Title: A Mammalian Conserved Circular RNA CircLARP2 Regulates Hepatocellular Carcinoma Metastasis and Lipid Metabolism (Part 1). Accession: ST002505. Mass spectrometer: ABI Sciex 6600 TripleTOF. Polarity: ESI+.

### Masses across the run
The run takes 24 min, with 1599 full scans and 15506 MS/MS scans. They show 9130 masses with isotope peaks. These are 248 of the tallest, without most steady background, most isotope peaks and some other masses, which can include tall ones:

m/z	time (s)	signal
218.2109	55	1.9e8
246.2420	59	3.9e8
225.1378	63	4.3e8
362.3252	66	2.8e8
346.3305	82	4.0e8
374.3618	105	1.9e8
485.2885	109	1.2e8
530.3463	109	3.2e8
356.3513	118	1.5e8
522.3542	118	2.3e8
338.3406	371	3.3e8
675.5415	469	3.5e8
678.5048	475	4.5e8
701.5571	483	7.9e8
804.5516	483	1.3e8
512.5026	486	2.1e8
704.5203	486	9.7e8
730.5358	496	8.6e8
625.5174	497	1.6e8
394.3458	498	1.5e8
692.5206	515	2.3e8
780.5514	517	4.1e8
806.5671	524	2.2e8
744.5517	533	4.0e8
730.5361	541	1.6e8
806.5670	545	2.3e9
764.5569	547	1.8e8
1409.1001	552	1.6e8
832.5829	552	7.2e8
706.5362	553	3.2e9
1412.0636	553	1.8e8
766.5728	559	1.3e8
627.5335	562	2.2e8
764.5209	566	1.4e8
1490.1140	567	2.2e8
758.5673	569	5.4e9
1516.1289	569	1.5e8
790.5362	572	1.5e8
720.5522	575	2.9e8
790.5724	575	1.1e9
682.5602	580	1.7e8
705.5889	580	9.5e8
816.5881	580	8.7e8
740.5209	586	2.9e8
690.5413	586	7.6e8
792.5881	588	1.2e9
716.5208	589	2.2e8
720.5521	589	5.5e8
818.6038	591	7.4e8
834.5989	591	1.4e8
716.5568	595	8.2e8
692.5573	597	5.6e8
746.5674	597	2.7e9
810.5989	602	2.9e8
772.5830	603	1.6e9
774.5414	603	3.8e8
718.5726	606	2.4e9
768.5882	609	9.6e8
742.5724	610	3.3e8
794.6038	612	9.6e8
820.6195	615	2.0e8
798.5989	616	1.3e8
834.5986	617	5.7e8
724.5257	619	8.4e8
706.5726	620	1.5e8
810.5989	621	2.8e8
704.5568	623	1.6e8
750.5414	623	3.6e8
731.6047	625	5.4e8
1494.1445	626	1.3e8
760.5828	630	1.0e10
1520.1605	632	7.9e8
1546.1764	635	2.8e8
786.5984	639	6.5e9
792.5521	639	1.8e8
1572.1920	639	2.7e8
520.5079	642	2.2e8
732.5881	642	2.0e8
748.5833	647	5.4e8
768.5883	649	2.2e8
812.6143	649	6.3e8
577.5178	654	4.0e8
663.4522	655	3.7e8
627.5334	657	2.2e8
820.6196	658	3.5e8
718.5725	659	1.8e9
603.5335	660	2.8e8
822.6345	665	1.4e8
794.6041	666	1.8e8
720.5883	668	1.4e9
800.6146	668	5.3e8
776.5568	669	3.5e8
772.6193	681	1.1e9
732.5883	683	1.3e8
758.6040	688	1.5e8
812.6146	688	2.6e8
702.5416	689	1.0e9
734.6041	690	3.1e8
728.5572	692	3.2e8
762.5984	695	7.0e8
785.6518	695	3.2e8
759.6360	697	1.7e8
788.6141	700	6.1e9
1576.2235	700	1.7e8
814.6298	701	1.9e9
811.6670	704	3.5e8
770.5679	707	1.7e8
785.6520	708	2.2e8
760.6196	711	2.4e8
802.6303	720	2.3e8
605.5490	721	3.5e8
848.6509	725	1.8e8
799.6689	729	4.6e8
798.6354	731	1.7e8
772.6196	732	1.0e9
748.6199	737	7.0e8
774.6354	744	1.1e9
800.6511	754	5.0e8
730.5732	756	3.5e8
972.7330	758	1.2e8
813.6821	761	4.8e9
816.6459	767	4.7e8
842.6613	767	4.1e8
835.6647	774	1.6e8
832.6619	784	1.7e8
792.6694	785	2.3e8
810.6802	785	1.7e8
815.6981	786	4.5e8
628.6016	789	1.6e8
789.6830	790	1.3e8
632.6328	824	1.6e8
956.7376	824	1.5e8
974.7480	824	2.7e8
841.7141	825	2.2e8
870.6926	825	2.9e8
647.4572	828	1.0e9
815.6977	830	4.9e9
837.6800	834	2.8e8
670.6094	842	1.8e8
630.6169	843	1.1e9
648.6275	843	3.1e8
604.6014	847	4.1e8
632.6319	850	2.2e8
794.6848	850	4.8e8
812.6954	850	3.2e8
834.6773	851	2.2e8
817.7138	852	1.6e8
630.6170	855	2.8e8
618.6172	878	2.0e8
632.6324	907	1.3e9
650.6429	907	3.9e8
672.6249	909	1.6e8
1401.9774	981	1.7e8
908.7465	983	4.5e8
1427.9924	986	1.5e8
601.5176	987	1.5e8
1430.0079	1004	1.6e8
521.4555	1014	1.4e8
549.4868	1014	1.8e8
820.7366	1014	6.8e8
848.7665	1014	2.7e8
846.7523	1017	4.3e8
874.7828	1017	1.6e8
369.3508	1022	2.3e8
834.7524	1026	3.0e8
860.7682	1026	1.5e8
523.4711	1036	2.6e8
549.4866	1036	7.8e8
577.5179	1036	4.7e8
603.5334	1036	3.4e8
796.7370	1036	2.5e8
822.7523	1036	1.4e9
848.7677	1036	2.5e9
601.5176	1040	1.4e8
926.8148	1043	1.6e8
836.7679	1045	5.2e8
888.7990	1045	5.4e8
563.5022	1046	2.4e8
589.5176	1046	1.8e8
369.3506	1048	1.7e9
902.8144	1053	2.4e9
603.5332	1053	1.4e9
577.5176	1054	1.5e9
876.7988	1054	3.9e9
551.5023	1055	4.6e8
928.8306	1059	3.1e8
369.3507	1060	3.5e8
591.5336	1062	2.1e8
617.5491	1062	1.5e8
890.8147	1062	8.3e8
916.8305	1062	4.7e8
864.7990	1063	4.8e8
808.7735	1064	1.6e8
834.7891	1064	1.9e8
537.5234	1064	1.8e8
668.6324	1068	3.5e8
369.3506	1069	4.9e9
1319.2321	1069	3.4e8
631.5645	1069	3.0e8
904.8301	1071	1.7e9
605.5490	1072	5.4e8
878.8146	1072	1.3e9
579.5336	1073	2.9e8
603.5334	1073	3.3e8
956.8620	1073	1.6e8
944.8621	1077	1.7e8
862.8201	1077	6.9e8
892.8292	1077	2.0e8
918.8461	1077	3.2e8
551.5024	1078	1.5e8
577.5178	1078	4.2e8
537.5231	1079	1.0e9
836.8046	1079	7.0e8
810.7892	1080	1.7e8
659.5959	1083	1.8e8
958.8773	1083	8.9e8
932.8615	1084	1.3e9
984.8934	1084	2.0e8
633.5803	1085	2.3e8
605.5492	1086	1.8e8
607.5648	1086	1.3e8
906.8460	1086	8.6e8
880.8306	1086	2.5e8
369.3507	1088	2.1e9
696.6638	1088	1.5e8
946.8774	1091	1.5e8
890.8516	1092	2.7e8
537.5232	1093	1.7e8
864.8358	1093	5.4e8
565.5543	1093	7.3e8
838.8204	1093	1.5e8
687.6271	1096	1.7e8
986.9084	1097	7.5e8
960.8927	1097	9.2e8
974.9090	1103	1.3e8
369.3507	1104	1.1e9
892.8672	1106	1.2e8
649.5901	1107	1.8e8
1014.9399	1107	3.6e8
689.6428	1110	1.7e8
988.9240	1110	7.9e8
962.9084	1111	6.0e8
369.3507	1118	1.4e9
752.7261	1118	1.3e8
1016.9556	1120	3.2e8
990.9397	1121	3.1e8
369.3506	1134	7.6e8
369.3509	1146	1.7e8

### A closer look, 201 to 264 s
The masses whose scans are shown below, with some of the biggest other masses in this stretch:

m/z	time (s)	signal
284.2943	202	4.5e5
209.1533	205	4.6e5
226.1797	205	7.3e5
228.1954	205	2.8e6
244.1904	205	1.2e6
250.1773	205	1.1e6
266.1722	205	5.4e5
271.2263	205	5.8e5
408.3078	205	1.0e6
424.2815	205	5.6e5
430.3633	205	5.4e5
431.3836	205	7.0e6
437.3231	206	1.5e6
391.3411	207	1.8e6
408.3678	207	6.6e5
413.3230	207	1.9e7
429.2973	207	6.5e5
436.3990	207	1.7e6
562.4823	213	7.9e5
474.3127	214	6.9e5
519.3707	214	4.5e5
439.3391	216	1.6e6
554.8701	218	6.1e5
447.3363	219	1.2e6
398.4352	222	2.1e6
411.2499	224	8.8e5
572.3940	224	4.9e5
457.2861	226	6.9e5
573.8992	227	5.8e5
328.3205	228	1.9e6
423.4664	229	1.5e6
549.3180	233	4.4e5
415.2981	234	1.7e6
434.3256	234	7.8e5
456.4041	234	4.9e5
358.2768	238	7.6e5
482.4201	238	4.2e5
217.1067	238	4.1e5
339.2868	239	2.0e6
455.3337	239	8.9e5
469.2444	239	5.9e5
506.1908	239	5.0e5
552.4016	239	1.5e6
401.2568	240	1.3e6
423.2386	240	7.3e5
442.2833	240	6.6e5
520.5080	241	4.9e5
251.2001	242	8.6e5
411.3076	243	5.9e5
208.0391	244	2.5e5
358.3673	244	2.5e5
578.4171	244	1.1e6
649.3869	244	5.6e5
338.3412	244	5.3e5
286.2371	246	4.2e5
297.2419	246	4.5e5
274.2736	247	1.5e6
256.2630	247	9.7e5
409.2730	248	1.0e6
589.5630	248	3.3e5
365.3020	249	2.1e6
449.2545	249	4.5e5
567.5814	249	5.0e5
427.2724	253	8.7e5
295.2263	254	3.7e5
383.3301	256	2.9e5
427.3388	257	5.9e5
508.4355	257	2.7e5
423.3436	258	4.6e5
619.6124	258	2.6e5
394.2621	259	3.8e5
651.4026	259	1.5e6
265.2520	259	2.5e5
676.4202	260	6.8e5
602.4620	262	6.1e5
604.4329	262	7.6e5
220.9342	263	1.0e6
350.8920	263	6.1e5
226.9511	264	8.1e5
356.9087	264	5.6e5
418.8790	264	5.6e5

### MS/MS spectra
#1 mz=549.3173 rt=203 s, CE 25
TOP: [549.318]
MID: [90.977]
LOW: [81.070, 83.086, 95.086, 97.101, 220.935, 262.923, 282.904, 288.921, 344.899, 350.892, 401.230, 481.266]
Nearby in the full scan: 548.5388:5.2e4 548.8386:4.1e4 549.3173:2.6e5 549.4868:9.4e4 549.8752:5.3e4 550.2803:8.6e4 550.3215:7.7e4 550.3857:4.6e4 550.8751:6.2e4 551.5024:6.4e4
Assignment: Tentative composition C32H46NaO6+. Another ion of the same compound would help confirm this.

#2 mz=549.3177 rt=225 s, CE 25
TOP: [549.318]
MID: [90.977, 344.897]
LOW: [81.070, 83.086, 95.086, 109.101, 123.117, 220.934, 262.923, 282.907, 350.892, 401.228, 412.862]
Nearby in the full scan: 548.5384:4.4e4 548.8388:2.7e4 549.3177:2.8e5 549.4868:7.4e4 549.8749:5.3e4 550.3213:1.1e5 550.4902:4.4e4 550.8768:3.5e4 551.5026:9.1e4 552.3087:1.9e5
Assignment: Tentative composition C32H46NaO6+. Another ion of the same compound would help confirm this.

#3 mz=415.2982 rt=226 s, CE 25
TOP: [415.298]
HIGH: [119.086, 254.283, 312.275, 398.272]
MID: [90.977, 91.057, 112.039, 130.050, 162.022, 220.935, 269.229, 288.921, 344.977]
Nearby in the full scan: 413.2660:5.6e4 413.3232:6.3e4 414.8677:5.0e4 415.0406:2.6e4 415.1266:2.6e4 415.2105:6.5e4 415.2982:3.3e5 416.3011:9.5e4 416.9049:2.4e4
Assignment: Assigned ions: 398.272 C22H40NO3S+, 119.086 C9H11+. C22H43N2O3S+; most likely C22H42N2O3S as [M+H]+. No structure assigned.

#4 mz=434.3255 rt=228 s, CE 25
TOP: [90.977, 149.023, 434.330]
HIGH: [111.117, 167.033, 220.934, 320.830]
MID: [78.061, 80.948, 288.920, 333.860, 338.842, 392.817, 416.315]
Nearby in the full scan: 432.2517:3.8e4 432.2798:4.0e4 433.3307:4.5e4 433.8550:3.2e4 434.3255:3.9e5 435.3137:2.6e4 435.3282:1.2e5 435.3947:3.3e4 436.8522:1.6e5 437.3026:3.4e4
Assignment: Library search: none. No confident formula. Losses from the precursor: H2O to 416.315. Fragments with one fitting formula: 149.023 C8H5O3+, 111.117 C8H15+.

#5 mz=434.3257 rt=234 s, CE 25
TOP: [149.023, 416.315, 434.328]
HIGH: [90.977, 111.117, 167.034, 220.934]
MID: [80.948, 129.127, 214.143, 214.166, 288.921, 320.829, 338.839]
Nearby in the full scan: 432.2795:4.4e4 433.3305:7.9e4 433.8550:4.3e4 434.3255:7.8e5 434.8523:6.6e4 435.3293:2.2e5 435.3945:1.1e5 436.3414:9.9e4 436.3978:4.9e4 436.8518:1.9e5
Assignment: Fragment formulas: 416.315 C26H42NO3+, 167.034 C8H7O4+, 149.023 C8H5O3+, 111.117 C8H15+. Composition C26H44NO4+; not identified further. (p = 0.90)

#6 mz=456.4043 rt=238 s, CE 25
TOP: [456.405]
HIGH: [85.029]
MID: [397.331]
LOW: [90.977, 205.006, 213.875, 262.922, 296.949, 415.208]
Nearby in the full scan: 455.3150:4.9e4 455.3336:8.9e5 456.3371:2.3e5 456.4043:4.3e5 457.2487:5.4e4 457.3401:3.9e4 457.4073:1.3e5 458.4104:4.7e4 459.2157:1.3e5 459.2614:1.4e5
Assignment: Assigned ions: 397.331 C24H45O4+, 85.029 C4H5O2+. Composition C27H54NO4+; not identified further. (p = 0.93)

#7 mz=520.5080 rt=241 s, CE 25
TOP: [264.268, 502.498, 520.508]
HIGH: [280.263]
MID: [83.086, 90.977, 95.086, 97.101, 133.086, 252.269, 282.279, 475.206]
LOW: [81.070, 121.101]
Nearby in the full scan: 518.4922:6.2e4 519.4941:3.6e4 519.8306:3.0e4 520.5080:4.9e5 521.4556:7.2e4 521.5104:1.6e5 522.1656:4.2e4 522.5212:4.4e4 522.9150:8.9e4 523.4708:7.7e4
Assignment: Fragments: 502.498 C34H64NO+, 264.268 C18H34N+. Lipid: Cer 18:1;O2/16:0 (C34H67NO3, [M+H-H2O]+). Double-bond positions are not determined.

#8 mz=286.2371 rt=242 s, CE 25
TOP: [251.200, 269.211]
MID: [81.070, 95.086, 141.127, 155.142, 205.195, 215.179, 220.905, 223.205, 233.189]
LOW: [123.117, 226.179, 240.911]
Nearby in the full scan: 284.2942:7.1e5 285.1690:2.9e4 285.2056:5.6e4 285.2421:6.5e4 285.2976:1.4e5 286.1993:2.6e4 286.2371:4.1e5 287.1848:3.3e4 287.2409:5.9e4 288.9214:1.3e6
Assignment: Peaks explained: 269.211 C16H29O3+, 251.200 C16H27O2+, 223.205 C15H27O+, 141.127 C9H17O+. C16H32NO3+; most likely C16H28O3 as [M+NH4]+. No structure assigned. (p = 0.85)

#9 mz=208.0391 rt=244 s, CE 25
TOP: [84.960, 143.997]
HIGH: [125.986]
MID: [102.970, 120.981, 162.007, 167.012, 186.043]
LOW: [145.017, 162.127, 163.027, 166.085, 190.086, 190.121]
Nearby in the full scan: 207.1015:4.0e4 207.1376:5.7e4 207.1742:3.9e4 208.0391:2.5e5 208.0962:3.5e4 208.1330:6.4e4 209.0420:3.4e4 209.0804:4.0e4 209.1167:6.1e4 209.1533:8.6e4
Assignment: Likely calcium adduct ion: CaC7H10N3O2+. (p = 0.60)

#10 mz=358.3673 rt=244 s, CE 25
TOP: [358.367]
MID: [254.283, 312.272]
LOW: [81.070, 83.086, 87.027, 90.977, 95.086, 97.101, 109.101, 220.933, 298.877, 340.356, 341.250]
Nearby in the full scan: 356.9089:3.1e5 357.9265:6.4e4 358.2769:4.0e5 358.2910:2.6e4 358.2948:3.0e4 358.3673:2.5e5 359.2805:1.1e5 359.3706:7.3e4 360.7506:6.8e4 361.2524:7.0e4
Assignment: Tentative composition C22H48NO2+. This spectrum alone may not be enough to confirm it. The spectrum may be mixed.

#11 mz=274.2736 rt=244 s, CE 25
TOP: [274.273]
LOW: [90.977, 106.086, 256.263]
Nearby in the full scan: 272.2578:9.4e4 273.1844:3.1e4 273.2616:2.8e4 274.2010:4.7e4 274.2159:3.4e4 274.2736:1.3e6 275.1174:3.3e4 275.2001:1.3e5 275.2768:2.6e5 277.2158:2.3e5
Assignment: Composition C16H36NO2+; not identified further. (p = 1.00)

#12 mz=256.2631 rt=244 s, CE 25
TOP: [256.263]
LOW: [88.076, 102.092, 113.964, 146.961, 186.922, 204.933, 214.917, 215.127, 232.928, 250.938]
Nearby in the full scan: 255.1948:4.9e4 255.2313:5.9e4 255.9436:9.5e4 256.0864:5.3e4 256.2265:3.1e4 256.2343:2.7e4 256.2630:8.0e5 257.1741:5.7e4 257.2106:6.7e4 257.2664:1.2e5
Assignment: Tentative composition C16H34NO+. This spectrum alone may not be enough to confirm it.

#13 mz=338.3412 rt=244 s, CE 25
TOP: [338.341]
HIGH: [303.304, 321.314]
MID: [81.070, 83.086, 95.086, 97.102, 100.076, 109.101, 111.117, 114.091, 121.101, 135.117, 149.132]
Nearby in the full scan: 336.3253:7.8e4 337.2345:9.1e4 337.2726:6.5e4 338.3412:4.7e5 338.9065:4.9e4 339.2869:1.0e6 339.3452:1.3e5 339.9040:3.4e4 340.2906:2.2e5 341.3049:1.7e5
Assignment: Assigned product ions: 321.314 C22H41O+, 303.304 C22H39+, 97.102 C7H13+. C22H44NO+; most likely C22H43NO as [M+H]+. No structure assigned. (p = 0.96) Class: Fatty Acyls.

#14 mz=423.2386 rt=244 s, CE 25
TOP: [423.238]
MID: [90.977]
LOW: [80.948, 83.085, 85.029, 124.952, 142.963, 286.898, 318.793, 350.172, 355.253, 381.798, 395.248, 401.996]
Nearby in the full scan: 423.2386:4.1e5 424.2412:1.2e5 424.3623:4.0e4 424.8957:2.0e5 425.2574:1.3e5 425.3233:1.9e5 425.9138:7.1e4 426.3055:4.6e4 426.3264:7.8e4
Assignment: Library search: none. No confident formula. Fragments with one fitting formula: 85.029 C4H5O2+, 83.085 C6H11+.

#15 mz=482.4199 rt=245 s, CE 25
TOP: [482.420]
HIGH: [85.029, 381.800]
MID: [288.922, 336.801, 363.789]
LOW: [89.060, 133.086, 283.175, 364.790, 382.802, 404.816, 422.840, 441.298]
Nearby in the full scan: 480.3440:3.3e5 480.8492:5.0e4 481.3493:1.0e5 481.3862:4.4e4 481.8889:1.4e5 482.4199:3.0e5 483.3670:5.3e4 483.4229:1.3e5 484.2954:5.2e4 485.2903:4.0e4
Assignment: acylcarnitine; CAR 22:1; C29H55NO4; [M+H]+.

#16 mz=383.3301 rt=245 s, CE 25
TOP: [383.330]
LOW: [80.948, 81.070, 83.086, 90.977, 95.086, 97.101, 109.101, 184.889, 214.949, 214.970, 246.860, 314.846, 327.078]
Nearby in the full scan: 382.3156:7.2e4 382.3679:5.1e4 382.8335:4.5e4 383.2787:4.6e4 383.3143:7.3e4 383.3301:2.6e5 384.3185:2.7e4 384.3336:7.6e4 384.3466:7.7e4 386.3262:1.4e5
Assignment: Tentative composition C27H43O+. A better scan would help confirm this.

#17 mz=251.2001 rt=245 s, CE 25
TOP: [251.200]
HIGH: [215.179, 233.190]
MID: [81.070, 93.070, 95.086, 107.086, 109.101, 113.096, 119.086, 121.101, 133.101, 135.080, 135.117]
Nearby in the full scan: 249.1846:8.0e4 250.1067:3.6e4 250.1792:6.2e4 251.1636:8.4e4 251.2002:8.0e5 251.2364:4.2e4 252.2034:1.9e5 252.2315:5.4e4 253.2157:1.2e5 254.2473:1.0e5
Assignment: Composition C16H27O2+; not identified further. (p = 1.00)

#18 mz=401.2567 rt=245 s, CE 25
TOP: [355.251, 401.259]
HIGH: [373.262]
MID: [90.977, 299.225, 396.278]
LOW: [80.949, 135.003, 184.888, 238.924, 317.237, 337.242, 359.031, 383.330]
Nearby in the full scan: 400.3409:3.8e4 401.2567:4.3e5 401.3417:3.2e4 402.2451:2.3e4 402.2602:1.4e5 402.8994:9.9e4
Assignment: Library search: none. No confident formula. Losses from the precursor: CO to 373.262, CH2O2 to 355.251.

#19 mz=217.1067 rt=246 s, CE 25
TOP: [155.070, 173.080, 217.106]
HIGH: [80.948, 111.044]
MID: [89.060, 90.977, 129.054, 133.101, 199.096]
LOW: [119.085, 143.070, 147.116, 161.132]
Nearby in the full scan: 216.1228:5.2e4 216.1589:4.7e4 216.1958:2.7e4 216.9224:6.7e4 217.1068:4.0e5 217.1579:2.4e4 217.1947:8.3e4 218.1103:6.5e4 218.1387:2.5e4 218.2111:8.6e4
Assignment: C10H17O5+; most likely C10H16O5 as [M+H]+. No structure assigned. (p = 0.79).
Possible structures (probability):
0.29 Lactone G (AA-DEG), O=C1CCCCC(=O)OCCOCCO1 as [M+H]+
0.05 bis(2-hydroxyethyl) hexanedioate, O=C(CCCCC(=O)OCCO)OCCO as [M+H-H2O]+
0.66 not listed

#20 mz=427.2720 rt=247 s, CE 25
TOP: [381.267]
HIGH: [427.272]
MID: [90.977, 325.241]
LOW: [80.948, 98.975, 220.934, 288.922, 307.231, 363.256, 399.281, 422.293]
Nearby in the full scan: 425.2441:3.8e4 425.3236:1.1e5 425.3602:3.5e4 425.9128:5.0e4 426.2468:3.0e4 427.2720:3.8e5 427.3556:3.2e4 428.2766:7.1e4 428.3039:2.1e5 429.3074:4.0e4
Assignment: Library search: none. Formula candidates: C20H43O7S+, score 0.09. Losses from the precursor: CH2O2 to 381.267.

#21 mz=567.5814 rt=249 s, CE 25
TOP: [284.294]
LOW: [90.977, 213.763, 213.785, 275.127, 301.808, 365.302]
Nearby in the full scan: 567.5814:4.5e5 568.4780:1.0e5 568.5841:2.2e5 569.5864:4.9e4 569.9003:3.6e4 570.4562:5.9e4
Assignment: Composition C36H75N2O2+; not identified further. (p = 0.91)

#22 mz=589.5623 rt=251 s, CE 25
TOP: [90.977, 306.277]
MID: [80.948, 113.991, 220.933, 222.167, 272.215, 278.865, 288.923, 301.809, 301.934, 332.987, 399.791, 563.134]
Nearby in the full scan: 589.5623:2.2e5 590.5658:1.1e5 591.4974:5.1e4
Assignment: Composition C36H74N2NaO2+; not identified further. Another ion of the same compound would help confirm this. (p = 0.91)

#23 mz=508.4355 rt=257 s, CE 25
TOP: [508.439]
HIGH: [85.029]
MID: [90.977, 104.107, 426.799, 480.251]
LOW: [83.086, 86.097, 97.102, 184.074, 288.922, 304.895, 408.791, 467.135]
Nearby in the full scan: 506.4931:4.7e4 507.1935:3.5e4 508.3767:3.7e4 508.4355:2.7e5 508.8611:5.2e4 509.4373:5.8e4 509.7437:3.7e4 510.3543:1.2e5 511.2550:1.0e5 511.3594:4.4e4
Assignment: Tentative composition C31H58NO4+. This spectrum alone may not be enough to confirm it. (p = 0.84)

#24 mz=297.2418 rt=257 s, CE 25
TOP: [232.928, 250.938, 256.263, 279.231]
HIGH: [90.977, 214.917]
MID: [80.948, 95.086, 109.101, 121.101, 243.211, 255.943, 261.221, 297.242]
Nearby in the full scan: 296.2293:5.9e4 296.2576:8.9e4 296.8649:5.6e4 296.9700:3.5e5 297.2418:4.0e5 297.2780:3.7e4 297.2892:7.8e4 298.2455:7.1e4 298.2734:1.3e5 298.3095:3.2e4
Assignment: Assigned ions: 279.231 C18H31O2+, 261.221 C18H29O+, 95.086 C7H11+. Composition C18H33O3+; not identified further. Much of the strong signal is not assigned to this ion. The spectrum may be mixed.

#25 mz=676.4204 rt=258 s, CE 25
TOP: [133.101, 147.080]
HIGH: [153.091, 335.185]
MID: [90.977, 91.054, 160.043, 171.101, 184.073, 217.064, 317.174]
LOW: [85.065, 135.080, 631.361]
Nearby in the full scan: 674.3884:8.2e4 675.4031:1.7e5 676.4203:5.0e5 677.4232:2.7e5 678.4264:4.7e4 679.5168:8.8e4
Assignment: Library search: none. No confident formula. Fragments with one fitting formula: 171.101 C9H15O3+, 147.080 C10H11O+, 133.101 C10H13+, 91.054 C7H7+.

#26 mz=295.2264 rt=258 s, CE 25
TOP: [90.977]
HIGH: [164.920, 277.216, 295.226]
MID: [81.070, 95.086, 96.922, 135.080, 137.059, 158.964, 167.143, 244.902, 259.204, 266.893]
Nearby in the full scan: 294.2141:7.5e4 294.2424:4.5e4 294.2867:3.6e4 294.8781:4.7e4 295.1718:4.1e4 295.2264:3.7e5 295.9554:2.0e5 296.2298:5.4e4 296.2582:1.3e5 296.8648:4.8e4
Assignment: C18H31O3+; most likely C18H30O3 as [M+H]+. No structure assigned. Much of the strong signal is not assigned to this ion.

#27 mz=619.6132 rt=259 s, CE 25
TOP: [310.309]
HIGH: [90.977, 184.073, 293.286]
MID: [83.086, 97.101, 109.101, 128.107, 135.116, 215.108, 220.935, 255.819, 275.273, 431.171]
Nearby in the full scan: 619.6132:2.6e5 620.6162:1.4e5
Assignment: The ion at 310.309 would be the monomer if this is a proton-bound dimer. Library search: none. No confident formula. Fragments with one fitting formula: 128.107 C7H14NO+, 109.101 C8H13+, 97.101 C7H13+, 83.086 C6H11+.

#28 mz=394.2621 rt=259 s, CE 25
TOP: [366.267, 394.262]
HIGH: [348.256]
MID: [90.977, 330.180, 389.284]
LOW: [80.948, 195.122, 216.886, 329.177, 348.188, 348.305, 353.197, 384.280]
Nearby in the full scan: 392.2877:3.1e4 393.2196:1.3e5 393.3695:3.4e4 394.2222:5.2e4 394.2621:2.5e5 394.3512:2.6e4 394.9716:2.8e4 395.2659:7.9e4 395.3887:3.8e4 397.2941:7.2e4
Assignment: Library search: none. Formula candidates: C19H40NO5S+, score 0.19. Losses from the precursor: CO to 366.267.

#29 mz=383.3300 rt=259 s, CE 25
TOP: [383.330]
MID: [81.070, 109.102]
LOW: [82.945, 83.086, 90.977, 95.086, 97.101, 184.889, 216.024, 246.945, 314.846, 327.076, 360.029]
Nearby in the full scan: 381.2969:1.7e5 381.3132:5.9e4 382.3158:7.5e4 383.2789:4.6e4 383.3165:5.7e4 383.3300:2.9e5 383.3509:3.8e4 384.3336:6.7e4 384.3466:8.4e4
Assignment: C27H43O+; most likely C27H42O as [M+H]+. No structure assigned. A better scan would help confirm this. (p = 0.71).
Possible structures for C27H42O [M+H]+ (probability):
0.24 3,5-cholestadien-7-one, CC(C)CCCC(C)C1CCC2C3C(=O)C=C4C=CCCC4(C)C3CCC12C
0.08 CC(C)CCCC(C)C1CCC2C3C(C=O)=C4C=CCCC4(C)C3CCC12C
0.06 CC(C)CCCC(C)C1CCC2C3C=CC4=CC(O)C=CC4(C)C3CCC12C
0.03 CC(C)CCCC(C)C1CCC2C3CC(=O)C4=CC=CCC4(C)C3CCC12C
0.03 CC(C)CCCC(C)C1CCC2C3CC=C4C(=O)C=CCC4(C)C3CCC12C
0.56 not listed

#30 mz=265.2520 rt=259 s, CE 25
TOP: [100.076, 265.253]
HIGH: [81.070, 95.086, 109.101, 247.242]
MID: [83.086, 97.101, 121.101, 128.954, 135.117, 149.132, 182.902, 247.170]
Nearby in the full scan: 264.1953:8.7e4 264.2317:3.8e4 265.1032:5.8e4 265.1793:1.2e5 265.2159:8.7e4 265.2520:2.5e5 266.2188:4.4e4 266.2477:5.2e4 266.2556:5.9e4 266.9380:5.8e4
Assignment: Assigned ions: 247.242 C18H31+, 135.117 C10H15+, 109.101 C8H13+, 97.101 C7H13+, 95.086 C7H11+, 81.070 C6H9+. Composition C18H33O+; not identified further. May be an in-source fragment. (p = 1.00) The spectrum may be mixed.

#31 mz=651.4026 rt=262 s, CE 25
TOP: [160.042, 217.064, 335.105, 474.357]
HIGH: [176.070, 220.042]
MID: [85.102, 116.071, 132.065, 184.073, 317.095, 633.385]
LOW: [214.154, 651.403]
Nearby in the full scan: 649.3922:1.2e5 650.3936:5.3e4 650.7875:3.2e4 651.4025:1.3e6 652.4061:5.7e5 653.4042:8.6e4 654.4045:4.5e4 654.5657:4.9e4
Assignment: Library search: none. Formula candidates: C35H59N2O7S+, score 0.09. Fragments with one fitting formula: 132.065 C5H10NO3+, 116.071 C5H10NO2+, 85.102 C6H13+.

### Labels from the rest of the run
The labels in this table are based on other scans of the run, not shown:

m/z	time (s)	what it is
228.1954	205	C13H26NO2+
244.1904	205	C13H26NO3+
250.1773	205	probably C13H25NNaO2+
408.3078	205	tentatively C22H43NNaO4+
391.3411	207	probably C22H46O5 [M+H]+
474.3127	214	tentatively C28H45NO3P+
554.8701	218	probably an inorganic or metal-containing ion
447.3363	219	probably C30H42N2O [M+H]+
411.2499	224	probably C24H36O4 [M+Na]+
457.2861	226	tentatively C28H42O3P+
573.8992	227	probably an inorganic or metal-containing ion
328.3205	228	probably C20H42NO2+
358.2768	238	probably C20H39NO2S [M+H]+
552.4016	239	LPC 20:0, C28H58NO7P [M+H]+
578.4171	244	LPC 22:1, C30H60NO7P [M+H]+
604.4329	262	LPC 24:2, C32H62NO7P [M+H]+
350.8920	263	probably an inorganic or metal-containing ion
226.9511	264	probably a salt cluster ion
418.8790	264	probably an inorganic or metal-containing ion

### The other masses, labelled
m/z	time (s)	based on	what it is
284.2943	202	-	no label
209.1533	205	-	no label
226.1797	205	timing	probably [M+H-H2O]+ of the molecule that gives 244.1904 (C13H25NO3)
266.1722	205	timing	probably [M+Na]+ of the molecule that gives 244.1904 (C13H25NO3)
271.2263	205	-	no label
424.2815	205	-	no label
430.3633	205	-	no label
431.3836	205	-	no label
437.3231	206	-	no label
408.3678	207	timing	probably [M+NH4]+ of the molecule that gives 391.3411 (C22H46O5)
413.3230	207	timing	probably [M+Na]+ of the molecule that gives 391.3411 (C22H46O5)
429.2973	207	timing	probably [M+K]+ of the molecule that gives 391.3411 (C22H46O5)
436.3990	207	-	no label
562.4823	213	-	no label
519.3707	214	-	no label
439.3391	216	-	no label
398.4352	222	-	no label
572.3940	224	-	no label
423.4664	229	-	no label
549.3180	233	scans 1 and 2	tentatively C32H46NaO6+
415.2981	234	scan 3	probably C22H42N2O3S [M+H]+
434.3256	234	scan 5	C26H44NO4+
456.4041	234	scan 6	C27H54NO4+
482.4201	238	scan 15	CAR 22:1, C29H55NO4 [M+H]+
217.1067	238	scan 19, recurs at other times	probably C10H16O5 [M+H]+ (perhaps background, or a peak's tail)
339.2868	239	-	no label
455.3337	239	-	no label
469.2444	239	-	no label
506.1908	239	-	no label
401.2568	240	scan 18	no label
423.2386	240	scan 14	no label
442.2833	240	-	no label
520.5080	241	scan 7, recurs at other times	Cer 18:1;O2/16:0, C34H67NO3 [M+H-H2O]+ (perhaps background, or a peak's tail)
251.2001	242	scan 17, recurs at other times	C16H27O2+ (perhaps background, or a peak's tail)
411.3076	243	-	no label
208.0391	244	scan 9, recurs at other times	probably a calcium adduct ion (perhaps background, or a peak's tail)
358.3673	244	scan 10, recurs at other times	tentatively C22H48NO2+ (the spectrum may be mixed) (perhaps background, or a peak's tail)
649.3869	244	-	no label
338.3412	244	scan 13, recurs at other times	probably C22H43NO [M+H]+ (perhaps background, or a peak's tail)
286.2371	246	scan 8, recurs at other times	probably C16H28O3 [M+NH4]+ (perhaps background, or a peak's tail)
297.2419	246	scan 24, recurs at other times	probably C18H33O3+ (the spectrum may be mixed) (perhaps background, or a peak's tail)
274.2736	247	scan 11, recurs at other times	C16H36NO2+ (perhaps background, or a peak's tail)
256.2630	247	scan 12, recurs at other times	tentatively C16H34NO+ (perhaps background, or a peak's tail)
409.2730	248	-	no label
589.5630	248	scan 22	probably C36H74N2NaO2+
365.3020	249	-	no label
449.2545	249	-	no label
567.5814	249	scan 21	C36H75N2O2+
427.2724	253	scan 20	no label
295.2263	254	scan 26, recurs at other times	probably C18H30O3 [M+H]+ (the spectrum may be mixed) (perhaps background, or a peak's tail)
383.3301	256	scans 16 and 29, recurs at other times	probably C27H42O [M+H]+ (perhaps background, or a peak's tail)
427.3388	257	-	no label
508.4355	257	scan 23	tentatively C31H58NO4+
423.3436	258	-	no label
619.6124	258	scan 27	no label
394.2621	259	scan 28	no label
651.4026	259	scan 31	no label
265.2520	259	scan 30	C18H33O+ (the spectrum may be mixed)
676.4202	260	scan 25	no label
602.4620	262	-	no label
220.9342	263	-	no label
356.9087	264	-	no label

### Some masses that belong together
- At 205 s, 3 masses probably come from one molecule, C13H25NO3: 244.1904 [M+H]+, 266.1722 [M+Na]+ and 226.1797 [M+H-H2O]+.
- At 207 s, 4 masses probably come from one molecule, C22H46O5: 391.3411 [M+H]+, 413.3230 [M+Na]+, 408.3678 [M+NH4]+ and 429.2973 [M+K]+.